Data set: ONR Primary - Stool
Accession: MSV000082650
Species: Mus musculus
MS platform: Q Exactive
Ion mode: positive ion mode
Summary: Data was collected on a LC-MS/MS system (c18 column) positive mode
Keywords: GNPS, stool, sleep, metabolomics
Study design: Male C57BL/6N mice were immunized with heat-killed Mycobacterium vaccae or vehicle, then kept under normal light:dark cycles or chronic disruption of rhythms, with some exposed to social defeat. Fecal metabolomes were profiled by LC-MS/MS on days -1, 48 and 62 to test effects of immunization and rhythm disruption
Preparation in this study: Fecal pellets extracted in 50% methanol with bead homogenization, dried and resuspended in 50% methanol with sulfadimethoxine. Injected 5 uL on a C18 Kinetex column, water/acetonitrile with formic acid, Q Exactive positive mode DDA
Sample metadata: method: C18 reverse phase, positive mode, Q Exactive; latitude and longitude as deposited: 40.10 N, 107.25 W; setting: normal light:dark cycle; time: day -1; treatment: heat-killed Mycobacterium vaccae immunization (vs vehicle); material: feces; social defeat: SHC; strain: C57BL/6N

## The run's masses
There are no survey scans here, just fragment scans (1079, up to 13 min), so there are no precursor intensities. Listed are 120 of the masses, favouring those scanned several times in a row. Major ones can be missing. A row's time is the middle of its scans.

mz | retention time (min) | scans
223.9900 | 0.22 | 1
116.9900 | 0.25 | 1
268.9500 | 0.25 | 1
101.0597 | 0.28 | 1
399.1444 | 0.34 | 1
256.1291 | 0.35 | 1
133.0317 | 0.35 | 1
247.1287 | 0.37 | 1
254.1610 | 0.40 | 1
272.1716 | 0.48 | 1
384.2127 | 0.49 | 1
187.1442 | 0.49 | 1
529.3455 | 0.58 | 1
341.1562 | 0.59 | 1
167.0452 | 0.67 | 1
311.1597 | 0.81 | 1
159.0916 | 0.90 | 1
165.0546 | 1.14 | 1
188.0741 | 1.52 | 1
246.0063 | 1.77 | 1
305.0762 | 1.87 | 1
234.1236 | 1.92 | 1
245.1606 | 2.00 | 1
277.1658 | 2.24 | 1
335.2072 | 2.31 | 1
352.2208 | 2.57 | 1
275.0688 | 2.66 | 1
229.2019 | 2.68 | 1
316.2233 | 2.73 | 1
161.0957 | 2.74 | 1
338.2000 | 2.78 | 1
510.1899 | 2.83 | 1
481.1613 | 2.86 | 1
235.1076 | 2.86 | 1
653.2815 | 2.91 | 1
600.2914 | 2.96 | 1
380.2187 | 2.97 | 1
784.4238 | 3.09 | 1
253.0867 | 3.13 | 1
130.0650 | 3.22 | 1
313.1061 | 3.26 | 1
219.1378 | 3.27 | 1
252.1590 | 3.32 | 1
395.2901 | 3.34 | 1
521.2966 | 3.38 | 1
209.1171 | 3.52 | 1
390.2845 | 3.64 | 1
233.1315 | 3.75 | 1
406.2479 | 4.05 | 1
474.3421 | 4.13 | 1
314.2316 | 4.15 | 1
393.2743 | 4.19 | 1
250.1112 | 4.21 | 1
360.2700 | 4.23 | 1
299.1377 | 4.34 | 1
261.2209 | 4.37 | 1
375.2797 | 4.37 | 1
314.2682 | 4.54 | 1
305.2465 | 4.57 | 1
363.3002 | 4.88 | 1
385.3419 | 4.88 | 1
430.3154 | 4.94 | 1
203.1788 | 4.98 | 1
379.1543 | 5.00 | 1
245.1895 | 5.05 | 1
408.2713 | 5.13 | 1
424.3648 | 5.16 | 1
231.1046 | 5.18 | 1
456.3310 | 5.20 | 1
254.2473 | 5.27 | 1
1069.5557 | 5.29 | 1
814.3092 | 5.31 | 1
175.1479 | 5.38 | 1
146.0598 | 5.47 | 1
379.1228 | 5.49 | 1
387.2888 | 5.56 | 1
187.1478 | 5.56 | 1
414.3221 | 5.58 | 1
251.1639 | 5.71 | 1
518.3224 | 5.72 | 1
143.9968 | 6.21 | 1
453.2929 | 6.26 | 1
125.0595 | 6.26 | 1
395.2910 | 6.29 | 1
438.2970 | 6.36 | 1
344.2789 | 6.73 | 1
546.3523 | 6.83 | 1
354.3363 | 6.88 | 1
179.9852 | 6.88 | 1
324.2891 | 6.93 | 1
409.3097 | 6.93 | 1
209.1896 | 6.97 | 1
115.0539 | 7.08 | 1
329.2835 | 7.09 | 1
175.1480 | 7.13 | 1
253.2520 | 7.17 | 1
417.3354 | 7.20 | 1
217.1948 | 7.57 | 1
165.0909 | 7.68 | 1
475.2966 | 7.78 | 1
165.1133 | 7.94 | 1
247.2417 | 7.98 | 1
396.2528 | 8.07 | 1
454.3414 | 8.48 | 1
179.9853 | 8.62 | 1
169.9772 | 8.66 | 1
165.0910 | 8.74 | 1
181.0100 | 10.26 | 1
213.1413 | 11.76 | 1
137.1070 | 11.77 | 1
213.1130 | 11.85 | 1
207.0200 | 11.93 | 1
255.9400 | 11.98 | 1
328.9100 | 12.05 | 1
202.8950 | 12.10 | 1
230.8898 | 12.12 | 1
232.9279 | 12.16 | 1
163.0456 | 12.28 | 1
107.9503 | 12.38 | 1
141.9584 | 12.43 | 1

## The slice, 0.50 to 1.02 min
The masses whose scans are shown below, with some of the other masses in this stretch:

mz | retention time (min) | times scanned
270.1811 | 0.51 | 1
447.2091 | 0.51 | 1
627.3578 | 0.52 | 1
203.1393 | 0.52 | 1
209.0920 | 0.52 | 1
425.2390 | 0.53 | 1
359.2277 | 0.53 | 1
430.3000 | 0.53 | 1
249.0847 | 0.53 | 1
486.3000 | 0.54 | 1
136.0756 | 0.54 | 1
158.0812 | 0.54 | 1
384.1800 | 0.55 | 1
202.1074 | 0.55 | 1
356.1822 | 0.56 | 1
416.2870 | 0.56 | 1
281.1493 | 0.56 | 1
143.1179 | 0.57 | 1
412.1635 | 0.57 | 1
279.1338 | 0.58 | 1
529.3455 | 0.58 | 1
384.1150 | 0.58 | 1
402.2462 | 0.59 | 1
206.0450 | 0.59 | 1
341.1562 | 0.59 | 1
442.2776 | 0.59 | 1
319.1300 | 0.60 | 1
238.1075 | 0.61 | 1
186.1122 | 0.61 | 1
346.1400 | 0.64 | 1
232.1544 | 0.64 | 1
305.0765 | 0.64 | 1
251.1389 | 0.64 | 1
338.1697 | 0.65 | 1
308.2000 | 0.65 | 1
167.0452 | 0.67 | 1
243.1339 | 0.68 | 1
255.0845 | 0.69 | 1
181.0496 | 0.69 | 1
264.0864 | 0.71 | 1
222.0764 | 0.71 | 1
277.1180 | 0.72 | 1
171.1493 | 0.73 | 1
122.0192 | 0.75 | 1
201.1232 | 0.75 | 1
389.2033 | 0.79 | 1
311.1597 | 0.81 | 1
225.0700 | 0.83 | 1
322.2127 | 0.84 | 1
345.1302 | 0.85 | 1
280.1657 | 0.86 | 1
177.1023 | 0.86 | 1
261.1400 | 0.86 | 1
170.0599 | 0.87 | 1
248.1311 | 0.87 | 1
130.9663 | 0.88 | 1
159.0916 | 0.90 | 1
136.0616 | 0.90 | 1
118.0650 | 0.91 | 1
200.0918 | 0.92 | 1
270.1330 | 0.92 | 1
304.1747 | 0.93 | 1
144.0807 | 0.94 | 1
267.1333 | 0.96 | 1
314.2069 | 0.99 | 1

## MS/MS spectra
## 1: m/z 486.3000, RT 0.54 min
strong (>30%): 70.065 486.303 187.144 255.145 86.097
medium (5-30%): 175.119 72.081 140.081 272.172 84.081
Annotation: C21H40N7O6+; most likely C21H39N7O6 as [M+H]+. No structure assigned. (p = 0.95). Likely class: Polypeptides.
Peaks: m/z 70.065 C4H8N+; m/z 72.081 C4H10N+; m/z 84.081 C5H10N+; m/z 86.097 C5H12N+; m/z 140.081 C6H10N3O+; m/z 175.119 C6H15N4O2+; m/z 187.144 C9H19N2O2+; m/z 255.145 C11H19N4O3+; m/z 272.172 C11H22N5O3+; m/z 486.303 C21H40N7O6+ (precursor)

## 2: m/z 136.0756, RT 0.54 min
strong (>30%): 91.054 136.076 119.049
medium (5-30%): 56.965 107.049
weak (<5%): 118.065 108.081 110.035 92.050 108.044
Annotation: Composition C8H10NO+; not identified further. (p = 1.00).
Peaks: m/z 91.054 C7H7+; m/z 92.050 C6H6N+; m/z 107.049 C7H7O+; m/z 108.081 C7H10N+; m/z 118.065 C8H8N+; m/z 119.049 C8H7O+; m/z 136.076 C8H10NO+ (precursor)

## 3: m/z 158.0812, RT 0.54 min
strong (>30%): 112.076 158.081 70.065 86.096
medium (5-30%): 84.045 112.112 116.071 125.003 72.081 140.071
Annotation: Composition C7H12NO3+; not identified further. (p = 1.00).
Peaks: m/z 70.065 C4H8N+; m/z 72.081 C4H10N+; m/z 84.045 C4H6NO+; m/z 86.096 C5H12N+; m/z 112.076 C6H10NO+; m/z 116.071 C5H10NO2+; m/z 140.071 C7H10NO2+; m/z 158.081 C7H12NO3+ (precursor)
Chance of each structure: 0.10 2-(ethylamino)pentanedioic acid, CCNC(CCC(=O)O)C(=O)O as [M+H-H2O]+; 0.06 1-ethyl-5-oxopyrrolidine-2-carboxylic acid, CCN1C(=O)CCC1C(=O)O as [M+H]+; 0.84 other

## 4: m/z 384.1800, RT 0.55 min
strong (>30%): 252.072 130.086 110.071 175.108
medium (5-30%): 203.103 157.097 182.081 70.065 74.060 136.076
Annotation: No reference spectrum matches. No formula scored well. Small ions: 157.097 C7H13N2O2+, 136.076 C8H10NO+, 130.086 C6H12NO2+, 110.071 C5H8N3+, 74.060 C3H8NO+, 70.065 C4H8N+. Commonly read as 136.076 (tyrosine immonium), 110.071 (histidine immonium), 70.065 (proline immonium), though other structures fit.

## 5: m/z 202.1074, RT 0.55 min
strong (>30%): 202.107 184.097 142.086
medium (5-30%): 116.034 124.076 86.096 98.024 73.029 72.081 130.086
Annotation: Composition C9H16NO4+; not identified further. (p = 1.00). Likely class: Organooxygen compounds.
Peaks: m/z 72.081 C4H10N+; m/z 73.029 C3H5O2+; m/z 86.096 C5H12N+; m/z 98.024 C4H4NO2+; m/z 116.034 C4H6NO3+; m/z 124.076 C7H10NO+; m/z 130.086 C6H12NO2+; m/z 142.086 C7H12NO2+; m/z 184.097 C9H14NO3+; m/z 202.107 C9H16NO4+ (precursor)

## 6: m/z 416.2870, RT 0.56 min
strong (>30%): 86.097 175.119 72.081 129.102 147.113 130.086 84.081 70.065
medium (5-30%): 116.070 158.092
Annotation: C19H38N5O5+; most likely C19H37N5O5 as [M+H]+. No structure assigned. (p = 0.95). Likely class: Polypeptides.
Peaks: m/z 70.065 C4H8N+; m/z 72.081 C4H10N+; m/z 84.081 C5H10N+; m/z 86.097 C5H12N+; m/z 116.070 C5H10NO2+; m/z 129.102 C6H13N2O+; m/z 130.086 C6H12NO2+; m/z 147.113 C6H15N2O2+; m/z 158.092 C6H12N3O2+; m/z 175.119 C6H15N4O2+

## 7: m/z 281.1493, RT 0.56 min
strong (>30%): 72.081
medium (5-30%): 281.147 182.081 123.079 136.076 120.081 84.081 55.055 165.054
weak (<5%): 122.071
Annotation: Formula C14H20N2O4, ion [M+H]+. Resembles Val-Tyr (CC(C)C(N)C(=O)NC(Cc1ccc(O)cc1)C(=O)O) but not peak for peak; possibly an isomer. (Carboxylic acids and derivatives).
Peaks: m/z 55.055 C4H7+; m/z 72.081 C4H10N+; m/z 136.076 C8H10NO+; m/z 165.054 C9H9O3+; m/z 182.081 C9H12NO3+; m/z 281.147 C14H21N2O4+ (precursor)

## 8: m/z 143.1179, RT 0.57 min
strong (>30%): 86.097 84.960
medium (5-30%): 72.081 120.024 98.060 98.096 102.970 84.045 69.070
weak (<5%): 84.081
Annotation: Composition C7H15N2O+; not identified further. (p = 1.00). Likely class: Carboxylic acids and derivatives.
Peaks: m/z 69.070 C5H9+; m/z 72.081 C4H10N+; m/z 84.045 C4H6NO+; m/z 84.081 C5H10N+; m/z 86.097 C5H12N+; m/z 98.060 C5H8NO+; m/z 98.096 C6H12N+

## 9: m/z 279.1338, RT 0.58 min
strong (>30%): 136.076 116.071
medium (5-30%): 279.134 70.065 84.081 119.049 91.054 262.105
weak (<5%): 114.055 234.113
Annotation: Neutral formula C14H18N2O4 ([M+H]+); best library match tyrosyl-proline, SMILES NC(Cc1ccc(O)cc1)C(=O)N1CCCC1C(=O)O. Compound class: Organic acids and derivatives / Carboxylic acids and derivatives.
Peaks: m/z 70.065 C4H8N+ pyrrolinium (proline/pyrrolidine immonium); m/z 84.081 C5H10N+; m/z 91.054 C7H7+ benzyl/tropylium; m/z 114.055 C5H8NO2+ (*N1CCCC1C(=O)O); m/z 116.071 C5H10NO2+ (*N1CCCC1C(=O)O); m/z 119.049 C8H7O+; m/z 136.076 C8H10NO+ tyrosine immonium; m/z 234.113 C13H16NO3+; m/z 279.134 C14H19N2O4+ (precursor)

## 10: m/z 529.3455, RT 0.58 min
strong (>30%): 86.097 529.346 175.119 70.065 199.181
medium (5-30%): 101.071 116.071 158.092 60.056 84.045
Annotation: C23H45N8O6+; most likely C23H44N8O6 as [M+H]+. No structure assigned. (p = 0.95). Likely class: Polypeptides.
Peaks: m/z 70.065 C4H8N+; m/z 84.045 C4H6NO+; m/z 86.097 C5H12N+; m/z 101.071 C4H9N2O+; m/z 116.071 C5H10NO2+; m/z 158.092 C6H12N3O2+; m/z 175.119 C6H15N4O2+; m/z 199.181 C11H23N2O+; m/z 529.346 C23H45N8O6+ (precursor)

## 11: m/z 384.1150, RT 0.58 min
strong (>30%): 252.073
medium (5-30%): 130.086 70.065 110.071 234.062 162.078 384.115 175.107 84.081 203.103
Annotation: Formula C14H17N5O8, ion [M+H]+. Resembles S-N6-succinyladenosine (N(c1ncnc2c1ncn2C1OC(CO)C(O)C1O)C(CC(=O)O)C(=O)O) but not peak for peak; possibly an isomer. (Nucleosides, nucleotides, and analogues > Purine nucleosides).
Peaks: m/z 162.078 C7H8N5+; m/z 234.062 C9H8N5O3+; m/z 252.073 C9H10N5O4+; m/z 384.115 C14H18N5O8+ (precursor)

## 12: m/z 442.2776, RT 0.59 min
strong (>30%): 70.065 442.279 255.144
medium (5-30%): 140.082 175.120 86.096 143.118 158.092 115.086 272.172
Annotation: C19H36N7O5+; most likely C19H35N7O5 as [M+H]+. No structure assigned. (p = 0.98). Likely class: Polypeptides.
Peaks: m/z 70.065 C4H8N+; m/z 86.096 C5H12N+; m/z 115.086 C5H11N2O+; m/z 140.082 C6H10N3O+; m/z 143.118 C7H15N2O+; m/z 158.092 C6H12N3O2+; m/z 175.120 C6H15N4O2+; m/z 255.144 C11H19N4O3+; m/z 272.172 C11H22N5O3+; m/z 442.279 C19H36N7O5+ (precursor)

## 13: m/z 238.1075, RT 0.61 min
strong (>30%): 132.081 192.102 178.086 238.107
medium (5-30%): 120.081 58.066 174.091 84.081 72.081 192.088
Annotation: C12H16NO4+; most likely C12H15NO4 as [M+H]+. No structure assigned. (p = 0.93). Likely class: Carboxylic acids and derivatives.
Peaks: m/z 58.066 C3H8N+; m/z 72.081 C4H10N+; m/z 84.081 C5H10N+; m/z 120.081 C8H10N+; m/z 132.081 C9H10N+; m/z 174.091 C11H12NO+; m/z 178.086 C10H12NO2+; m/z 192.102 C11H14NO2+; m/z 238.107 C12H16NO4+ (precursor)
Chance of each structure for C12H15NO4 [M+H]+: 0.22 2-(2-carboxyethylamino)-3-phenylpropanoic acid, O=C(O)CCNC(Cc1ccccc1)C(=O)O (in silico); 0.78 other

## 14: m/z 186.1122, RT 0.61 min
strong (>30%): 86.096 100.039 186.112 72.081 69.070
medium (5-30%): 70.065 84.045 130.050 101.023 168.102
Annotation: Composition C9H16NO3+; not identified further. (p = 1.00).
Peaks: m/z 69.070 C5H9+; m/z 70.065 C4H8N+; m/z 72.081 C4H10N+; m/z 84.045 C4H6NO+; m/z 86.096 C5H12N+; m/z 100.039 C4H6NO2+; m/z 101.023 C4H5O3+; m/z 130.050 C5H8NO3+; m/z 168.102 C9H14NO2+; m/z 186.112 C9H16NO3+ (precursor)

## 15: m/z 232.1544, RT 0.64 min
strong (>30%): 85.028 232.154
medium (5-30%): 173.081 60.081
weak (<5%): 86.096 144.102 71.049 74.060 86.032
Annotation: [M]+ of CAR 4:0, C11H22NO4; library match, given at the level the spectrum supports. Compound class: acylcarnitine.
Peaks: m/z 60.081 C3H10N+; m/z 71.049 C4H7O+; m/z 85.028 C4H5O2+; m/z 144.102 C7H14NO2+; m/z 173.081 C8H13O4+; m/z 232.154 C11H22NO4+ (precursor)

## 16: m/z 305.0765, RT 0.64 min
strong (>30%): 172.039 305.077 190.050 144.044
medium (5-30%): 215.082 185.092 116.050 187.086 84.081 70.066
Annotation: C14H13N2O6+; most likely C14H12N2O6 as [M+H]+. No structure assigned. (p = 0.98). Likely class: Carboxylic acids and derivatives.
Peaks: m/z 70.066 C4H8N+; m/z 116.050 C8H6N+; m/z 144.044 C9H6NO+; m/z 172.039 C10H6NO2+; m/z 187.086 C11H11N2O+; m/z 190.050 C10H8NO3+; m/z 215.082 C12H11N2O2+; m/z 305.077 C14H13N2O6+ (precursor)
Chance of each structure for C14H12N2O6 [M+H]+: 0.18 2-(2-oxo-1,2-dihydroquinoline-4-carboxamido)succinic acid, O=C(O)CC(NC(=O)c1cc(O)nc2ccccc12)C(=O)O; 0.82 other

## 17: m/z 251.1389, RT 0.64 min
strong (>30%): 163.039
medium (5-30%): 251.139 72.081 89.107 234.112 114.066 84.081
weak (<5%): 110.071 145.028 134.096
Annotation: Formula C13H18N2O3, ion [M+H]+. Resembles Caffeoyl putrescin (NCCCCNC(=O)C=Cc1ccc(O)c(O)c1) but not peak for peak; possibly an isomer. (Cinnamic acids and derivatives).
Peaks: m/z 72.081 C4H10N+; m/z 89.107 C4H13N2+; m/z 163.039 C9H7O3+; m/z 234.112 C13H16NO3+; m/z 251.139 C13H19N2O3+ (precursor)

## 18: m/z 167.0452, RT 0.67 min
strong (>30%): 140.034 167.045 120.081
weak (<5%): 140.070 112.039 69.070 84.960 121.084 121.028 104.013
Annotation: C7H7N2O3+; most likely C7H6N2O3 as [M+H]+. No structure assigned. (p = 0.99). Likely class: Pyridines and derivatives.
Peaks: m/z 112.039 C5H6NO2+; m/z 140.034 C6H6NO3+; m/z 167.045 C7H7N2O3+ (precursor)

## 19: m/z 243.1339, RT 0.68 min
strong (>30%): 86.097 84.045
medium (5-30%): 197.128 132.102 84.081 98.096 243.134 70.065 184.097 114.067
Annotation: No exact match. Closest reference: Pyroglutamylvaline, CC(C)C(NC(=O)C1CCC(=O)N1)C(=O)O ([M+H]+ 229.1183), shifted by +14.0157 (+CH2). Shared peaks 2, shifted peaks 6. So [M+H]+ of C11H18N2O4. Probably one more CH2 (methylated form or homolog); the site is not known. Treat the relationship as a lead only.
Peaks: m/z 70.065 C4H8N+; m/z 84.045 C4H6NO+; m/z 84.081 C5H10N+; m/z 86.097 C5H12N+; m/z 132.102 C6H14NO2+; m/z 197.128 C10H17N2O2+; m/z 243.134 C11H19N2O4+ (precursor)

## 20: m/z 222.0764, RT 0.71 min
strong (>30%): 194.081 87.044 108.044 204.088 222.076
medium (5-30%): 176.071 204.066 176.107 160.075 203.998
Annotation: Composition C11H12NO4+; not identified further. (p = 0.99).
Peaks: m/z 87.044 C4H7O2+; m/z 108.044 C6H6NO+; m/z 160.075 C10H10NO+; m/z 176.071 C10H10NO2+; m/z 194.081 C10H12NO3+; m/z 204.066 C11H10NO3+; m/z 222.076 C11H12NO4+ (precursor)

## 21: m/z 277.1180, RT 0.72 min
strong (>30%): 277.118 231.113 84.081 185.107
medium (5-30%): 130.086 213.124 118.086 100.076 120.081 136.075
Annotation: C14H17N2O4+; most likely C14H16N2O4 as [M+H]+. No structure assigned. (p = 0.85).
Peaks: m/z 84.081 C5H10N+; m/z 100.076 C5H10NO+; m/z 118.086 C5H12NO2+; m/z 120.081 C8H10N+; m/z 130.086 C6H12NO2+; m/z 136.075 C8H10NO+; m/z 185.107 C12H13N2+; m/z 231.113 C13H15N2O2+; m/z 277.118 C14H17N2O4+ (precursor)

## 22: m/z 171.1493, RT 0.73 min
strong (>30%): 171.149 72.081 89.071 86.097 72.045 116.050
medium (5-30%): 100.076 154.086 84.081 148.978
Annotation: C9H19N2O+; most likely C9H18N2O as [M+H]+. No structure assigned. (p = 0.94).
Peaks: m/z 72.045 C3H6NO+; m/z 72.081 C4H10N+; m/z 84.081 C5H10N+; m/z 86.097 C5H12N+; m/z 89.071 C3H9N2O+; m/z 100.076 C5H10NO+; m/z 171.149 C9H19N2O+ (precursor)
Chance of each structure for C9H18N2O [M+H]+: 0.17 3-Cyclohexyl-1,1-dimethylurea, CN(C)C(=O)NC1CCCCC1; 0.83 other

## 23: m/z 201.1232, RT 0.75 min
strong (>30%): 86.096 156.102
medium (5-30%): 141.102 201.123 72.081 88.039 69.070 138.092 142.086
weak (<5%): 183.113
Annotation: Ion formula probably C9H17N2O3+. (p = 0.89).
Peaks: m/z 69.070 C5H9+; m/z 72.081 C4H10N+; m/z 86.096 C5H12N+; m/z 88.039 C3H6NO2+; m/z 138.092 C8H12NO+; m/z 141.102 C7H13N2O+; m/z 142.086 C7H12NO2+; m/z 156.102 C8H14NO2+; m/z 183.113 C9H15N2O2+; m/z 201.123 C9H17N2O3+ (precursor)

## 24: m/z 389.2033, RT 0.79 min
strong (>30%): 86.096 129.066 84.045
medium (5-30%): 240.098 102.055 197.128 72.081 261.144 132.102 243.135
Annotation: C16H29N4O7+; most likely C16H28N4O7 as [M+H]+. No structure assigned. (p = 0.91).
Peaks: m/z 72.081 C4H10N+; m/z 84.045 C4H6NO+; m/z 86.096 C5H12N+; m/z 102.055 C4H8NO2+; m/z 129.066 C5H9N2O2+; m/z 132.102 C6H14NO2+; m/z 197.128 C10H17N2O2+; m/z 240.098 C10H14N3O4+; m/z 243.135 C11H19N2O4+; m/z 261.144 C11H21N2O5+
Chance of each structure for C16H28N4O7 [M+H]+: 0.06 Gln-Glu-Ile, CCC(C)C(NC(=O)C(CCC(=O)O)NC(=O)C(N)CCC(N)=O)C(=O)O; 0.04 Glu-Gln-Ile, CCC(C)C(NC(=O)C(CCC(N)=O)NC(=O)C(N)CCC(=O)O)C(=O)O; 0.90 other

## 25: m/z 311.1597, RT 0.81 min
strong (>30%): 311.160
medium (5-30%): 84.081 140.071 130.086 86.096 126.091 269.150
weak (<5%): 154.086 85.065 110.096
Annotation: C15H23N2O5+; most likely C15H22N2O5 as [M+H]+. No structure assigned. (p = 0.98). Likely class: Carboxylic acids and derivatives.
Peaks: m/z 84.081 C5H10N+; m/z 85.065 C5H9O+; m/z 86.096 C5H12N+; m/z 110.096 C7H12N+; m/z 126.091 C7H12NO+; m/z 130.086 C6H12NO2+; m/z 140.071 C7H10NO2+; m/z 154.086 C8H12NO2+; m/z 269.150 C13H21N2O4+; m/z 311.160 C15H23N2O5+ (precursor)
Chance of each structure for C15H22N2O5 [M+H]+: 0.07 COc1cn(CCCCC(NC(C)=O)C(=O)O)c(C)cc1=O (in silico); 0.03 CCc1c(O)c(=O)ccn1CCCCC(NC(C)=O)C(=O)O (in silico); 0.90 other

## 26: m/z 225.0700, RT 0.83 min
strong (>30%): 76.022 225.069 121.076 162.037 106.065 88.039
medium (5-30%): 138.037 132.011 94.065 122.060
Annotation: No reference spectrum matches. No formula scored well. Small ions: 122.060 C7H8NO+, 121.076 C7H9N2+, 106.065 C7H8N+, 94.065 C6H8N+, 88.039 C3H6NO2+.

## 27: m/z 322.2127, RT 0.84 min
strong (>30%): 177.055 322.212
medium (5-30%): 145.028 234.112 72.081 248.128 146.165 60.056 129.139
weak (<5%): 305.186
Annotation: C17H28N3O3+; most likely C17H27N3O3 as [M+H]+. No structure assigned. (p = 0.95).
Peaks: m/z 72.081 C4H10N+; m/z 129.139 C7H17N2+; m/z 145.028 C9H5O2+; m/z 146.165 C7H20N3+; m/z 177.055 C10H9O3+; m/z 234.112 C13H16NO3+; m/z 248.128 C14H18NO3+; m/z 305.186 C17H25N2O3+; m/z 322.212 C17H28N3O3+ (precursor)
Chance of each structure for C17H27N3O3 [M+H]+: 0.18 COc1cc(C=CC(=O)NCCCNCCCCN)ccc1O (in silico); 0.16 COc1cc(C=CC(=O)NCCCCNCCCN)ccc1O; 0.66 other

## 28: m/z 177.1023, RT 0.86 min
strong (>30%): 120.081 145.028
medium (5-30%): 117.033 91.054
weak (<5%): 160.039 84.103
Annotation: Composition C10H13N2O+; not identified further. (p = 0.96).
Peaks: m/z 91.054 C7H7+; m/z 117.033 C8H5O+; m/z 120.081 C8H10N+
Chance of each structure for C10H12N2O [M+H]+: 0.12 2-amino-1-(2,3-dihydroindol-1-yl)ethanone, NCC(=O)N1CCc2ccccc21; 0.88 other

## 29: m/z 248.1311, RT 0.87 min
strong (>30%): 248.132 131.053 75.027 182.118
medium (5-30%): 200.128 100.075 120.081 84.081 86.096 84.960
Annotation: Formula only (level 4): C11H21NO3S, [M+H]+.
Peaks: m/z 75.027 C3H7S+; m/z 84.081 C5H10N+; m/z 86.096 C5H12N+; m/z 100.075 C5H10NO+; m/z 120.081 C8H10N+; m/z 131.053 C6H11OS+; m/z 182.118 C10H16NO2+; m/z 200.128 C10H18NO3+; m/z 248.132 C11H22NO3S+ (precursor)

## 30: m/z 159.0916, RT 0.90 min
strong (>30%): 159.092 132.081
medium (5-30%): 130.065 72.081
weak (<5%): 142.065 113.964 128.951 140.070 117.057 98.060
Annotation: Composition C10H11N2+; not identified further. (p = 0.99).
Peaks: m/z 130.065 C9H8N+; m/z 132.081 C9H10N+; m/z 142.065 C10H8N+; m/z 159.092 C10H11N2+ (precursor)

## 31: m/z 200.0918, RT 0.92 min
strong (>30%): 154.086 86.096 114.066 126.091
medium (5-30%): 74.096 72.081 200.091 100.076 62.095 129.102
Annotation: Composition C9H14NO4+; not identified further. (p = 0.99).
Peaks: m/z 72.081 C4H10N+; m/z 86.096 C5H12N+; m/z 100.076 C5H10NO+; m/z 126.091 C7H12NO+; m/z 154.086 C8H12NO2+; m/z 200.091 C9H14NO4+ (precursor)

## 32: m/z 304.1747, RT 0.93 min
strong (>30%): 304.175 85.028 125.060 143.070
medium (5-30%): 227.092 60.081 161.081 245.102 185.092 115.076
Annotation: Level 3: CAR 7:1;O2 | C14H25NO6 | [M+H]+.
Peaks: m/z 60.081 C3H10N+; m/z 85.028 C4H5O2+; m/z 115.076 C6H11O2+; m/z 125.060 C7H9O2+; m/z 143.070 C7H11O3+; m/z 161.081 C7H13O4+; m/z 227.092 C11H15O5+; m/z 245.102 C11H17O6+; m/z 304.175 C14H26NO6+ (precursor)

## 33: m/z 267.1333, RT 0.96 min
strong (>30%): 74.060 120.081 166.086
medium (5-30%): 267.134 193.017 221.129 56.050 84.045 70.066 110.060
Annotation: Level 2: H-Thr-Phe-OH | C13H18N2O4 | [M+H]+ | CC(O)C(N)C(=O)NC(Cc1ccccc1)C(=O)O. Belongs to Carboxylic acids and derivatives.
Peaks: m/z 56.050 C3H6N+; m/z 70.066 C4H8N+; m/z 74.060 C3H8NO+; m/z 84.045 C4H6NO+; m/z 120.081 C8H10N+ phenylalanine immonium; m/z 166.086 C9H12NO2+ (*NC(Cc1ccccc1)C(=O)O); m/z 221.129 C12H17N2O2+; m/z 267.134 C13H19N2O4+ (precursor)

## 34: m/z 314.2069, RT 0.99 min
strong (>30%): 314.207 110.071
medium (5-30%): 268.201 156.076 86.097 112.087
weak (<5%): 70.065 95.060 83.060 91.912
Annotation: Composition C15H28N3O4+; not identified further. (p = 0.99).
Peaks: m/z 70.065 C4H8N+; m/z 83.060 C4H7N2+; m/z 86.097 C5H12N+; m/z 95.060 C5H7N2+; m/z 110.071 C5H8N3+; m/z 112.087 C5H10N3+; m/z 156.076 C6H10N3O2+; m/z 268.201 C14H26N3O2+; m/z 314.207 C15H28N3O4+ (precursor)

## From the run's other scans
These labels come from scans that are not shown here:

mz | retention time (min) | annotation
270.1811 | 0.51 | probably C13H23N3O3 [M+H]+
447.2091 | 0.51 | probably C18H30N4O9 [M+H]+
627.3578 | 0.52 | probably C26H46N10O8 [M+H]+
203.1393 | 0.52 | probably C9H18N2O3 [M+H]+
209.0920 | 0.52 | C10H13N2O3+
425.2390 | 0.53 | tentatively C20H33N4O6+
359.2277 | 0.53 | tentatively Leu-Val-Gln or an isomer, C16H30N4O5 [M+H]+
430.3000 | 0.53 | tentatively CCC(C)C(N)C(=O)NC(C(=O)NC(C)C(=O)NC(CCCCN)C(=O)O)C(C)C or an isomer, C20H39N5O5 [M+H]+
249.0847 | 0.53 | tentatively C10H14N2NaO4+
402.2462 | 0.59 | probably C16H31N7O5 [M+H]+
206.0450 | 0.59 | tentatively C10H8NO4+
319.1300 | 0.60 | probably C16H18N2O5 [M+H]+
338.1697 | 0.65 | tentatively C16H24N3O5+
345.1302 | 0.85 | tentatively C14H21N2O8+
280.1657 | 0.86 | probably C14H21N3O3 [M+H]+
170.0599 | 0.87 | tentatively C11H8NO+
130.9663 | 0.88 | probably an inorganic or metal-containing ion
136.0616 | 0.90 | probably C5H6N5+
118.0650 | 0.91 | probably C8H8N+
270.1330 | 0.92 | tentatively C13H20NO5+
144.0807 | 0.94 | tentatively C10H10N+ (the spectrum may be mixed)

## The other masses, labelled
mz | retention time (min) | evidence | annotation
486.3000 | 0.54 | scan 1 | probably C21H39N7O6 [M+H]+
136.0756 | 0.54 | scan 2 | C8H10NO+
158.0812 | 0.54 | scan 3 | C7H12NO3+
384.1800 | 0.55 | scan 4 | unassigned
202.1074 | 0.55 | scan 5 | C9H16NO4+
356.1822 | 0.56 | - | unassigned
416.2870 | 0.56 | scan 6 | probably C19H37N5O5 [M+H]+
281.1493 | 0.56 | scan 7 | tentatively Val-Tyr or an isomer, C14H20N2O4 [M+H]+
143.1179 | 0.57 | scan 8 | C7H15N2O+
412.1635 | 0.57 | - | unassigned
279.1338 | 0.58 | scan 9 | putatively tyrosyl-proline, C14H18N2O4 [M+H]+
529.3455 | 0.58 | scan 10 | probably C23H44N8O6 [M+H]+
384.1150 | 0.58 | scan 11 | tentatively S-N6-succinyladenosine or an isomer, C14H17N5O8 [M+H]+
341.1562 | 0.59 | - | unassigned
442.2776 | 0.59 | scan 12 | probably C19H35N7O5 [M+H]+
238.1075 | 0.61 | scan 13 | probably C12H15NO4 [M+H]+
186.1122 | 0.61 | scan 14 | C9H16NO3+
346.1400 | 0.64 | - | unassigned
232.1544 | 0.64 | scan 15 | putatively CAR 4:0, C11H22NO4 [M]+
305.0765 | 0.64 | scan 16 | probably C14H12N2O6 [M+H]+
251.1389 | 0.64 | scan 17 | tentatively Caffeoyl putrescin or an isomer, C13H18N2O3 [M+H]+
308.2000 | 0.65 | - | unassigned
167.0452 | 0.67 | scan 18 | probably C7H6N2O3 [M+H]+
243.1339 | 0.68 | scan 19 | probably C11H18N2O4 [M+H]+
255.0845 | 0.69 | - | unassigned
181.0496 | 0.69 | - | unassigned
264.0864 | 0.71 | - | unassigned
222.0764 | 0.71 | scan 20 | C11H12NO4+
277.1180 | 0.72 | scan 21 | probably C14H16N2O4 [M+H]+
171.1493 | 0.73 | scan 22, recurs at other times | probably C9H18N2O [M+H]+ (perhaps background, or a peak's tail)
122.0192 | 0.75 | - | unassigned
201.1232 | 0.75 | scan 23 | tentatively C9H17N2O3+
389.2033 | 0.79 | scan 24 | probably C16H28N4O7 [M+H]+
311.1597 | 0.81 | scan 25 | probably C15H22N2O5 [M+H]+
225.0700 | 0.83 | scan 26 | unassigned
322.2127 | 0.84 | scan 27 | probably C17H27N3O3 [M+H]+
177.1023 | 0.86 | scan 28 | C10H13N2O+
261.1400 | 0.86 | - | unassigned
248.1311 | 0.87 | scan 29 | probably C11H21NO3S [M+H]+
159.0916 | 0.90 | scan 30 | C10H11N2+
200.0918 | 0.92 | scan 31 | C9H14NO4+
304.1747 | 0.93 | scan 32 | CAR 7:1;O2, C14H25NO6 [M+H]+
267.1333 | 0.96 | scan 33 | putatively H-Thr-Phe-OH, C13H18N2O4 [M+H]+
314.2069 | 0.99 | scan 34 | C15H28N3O4+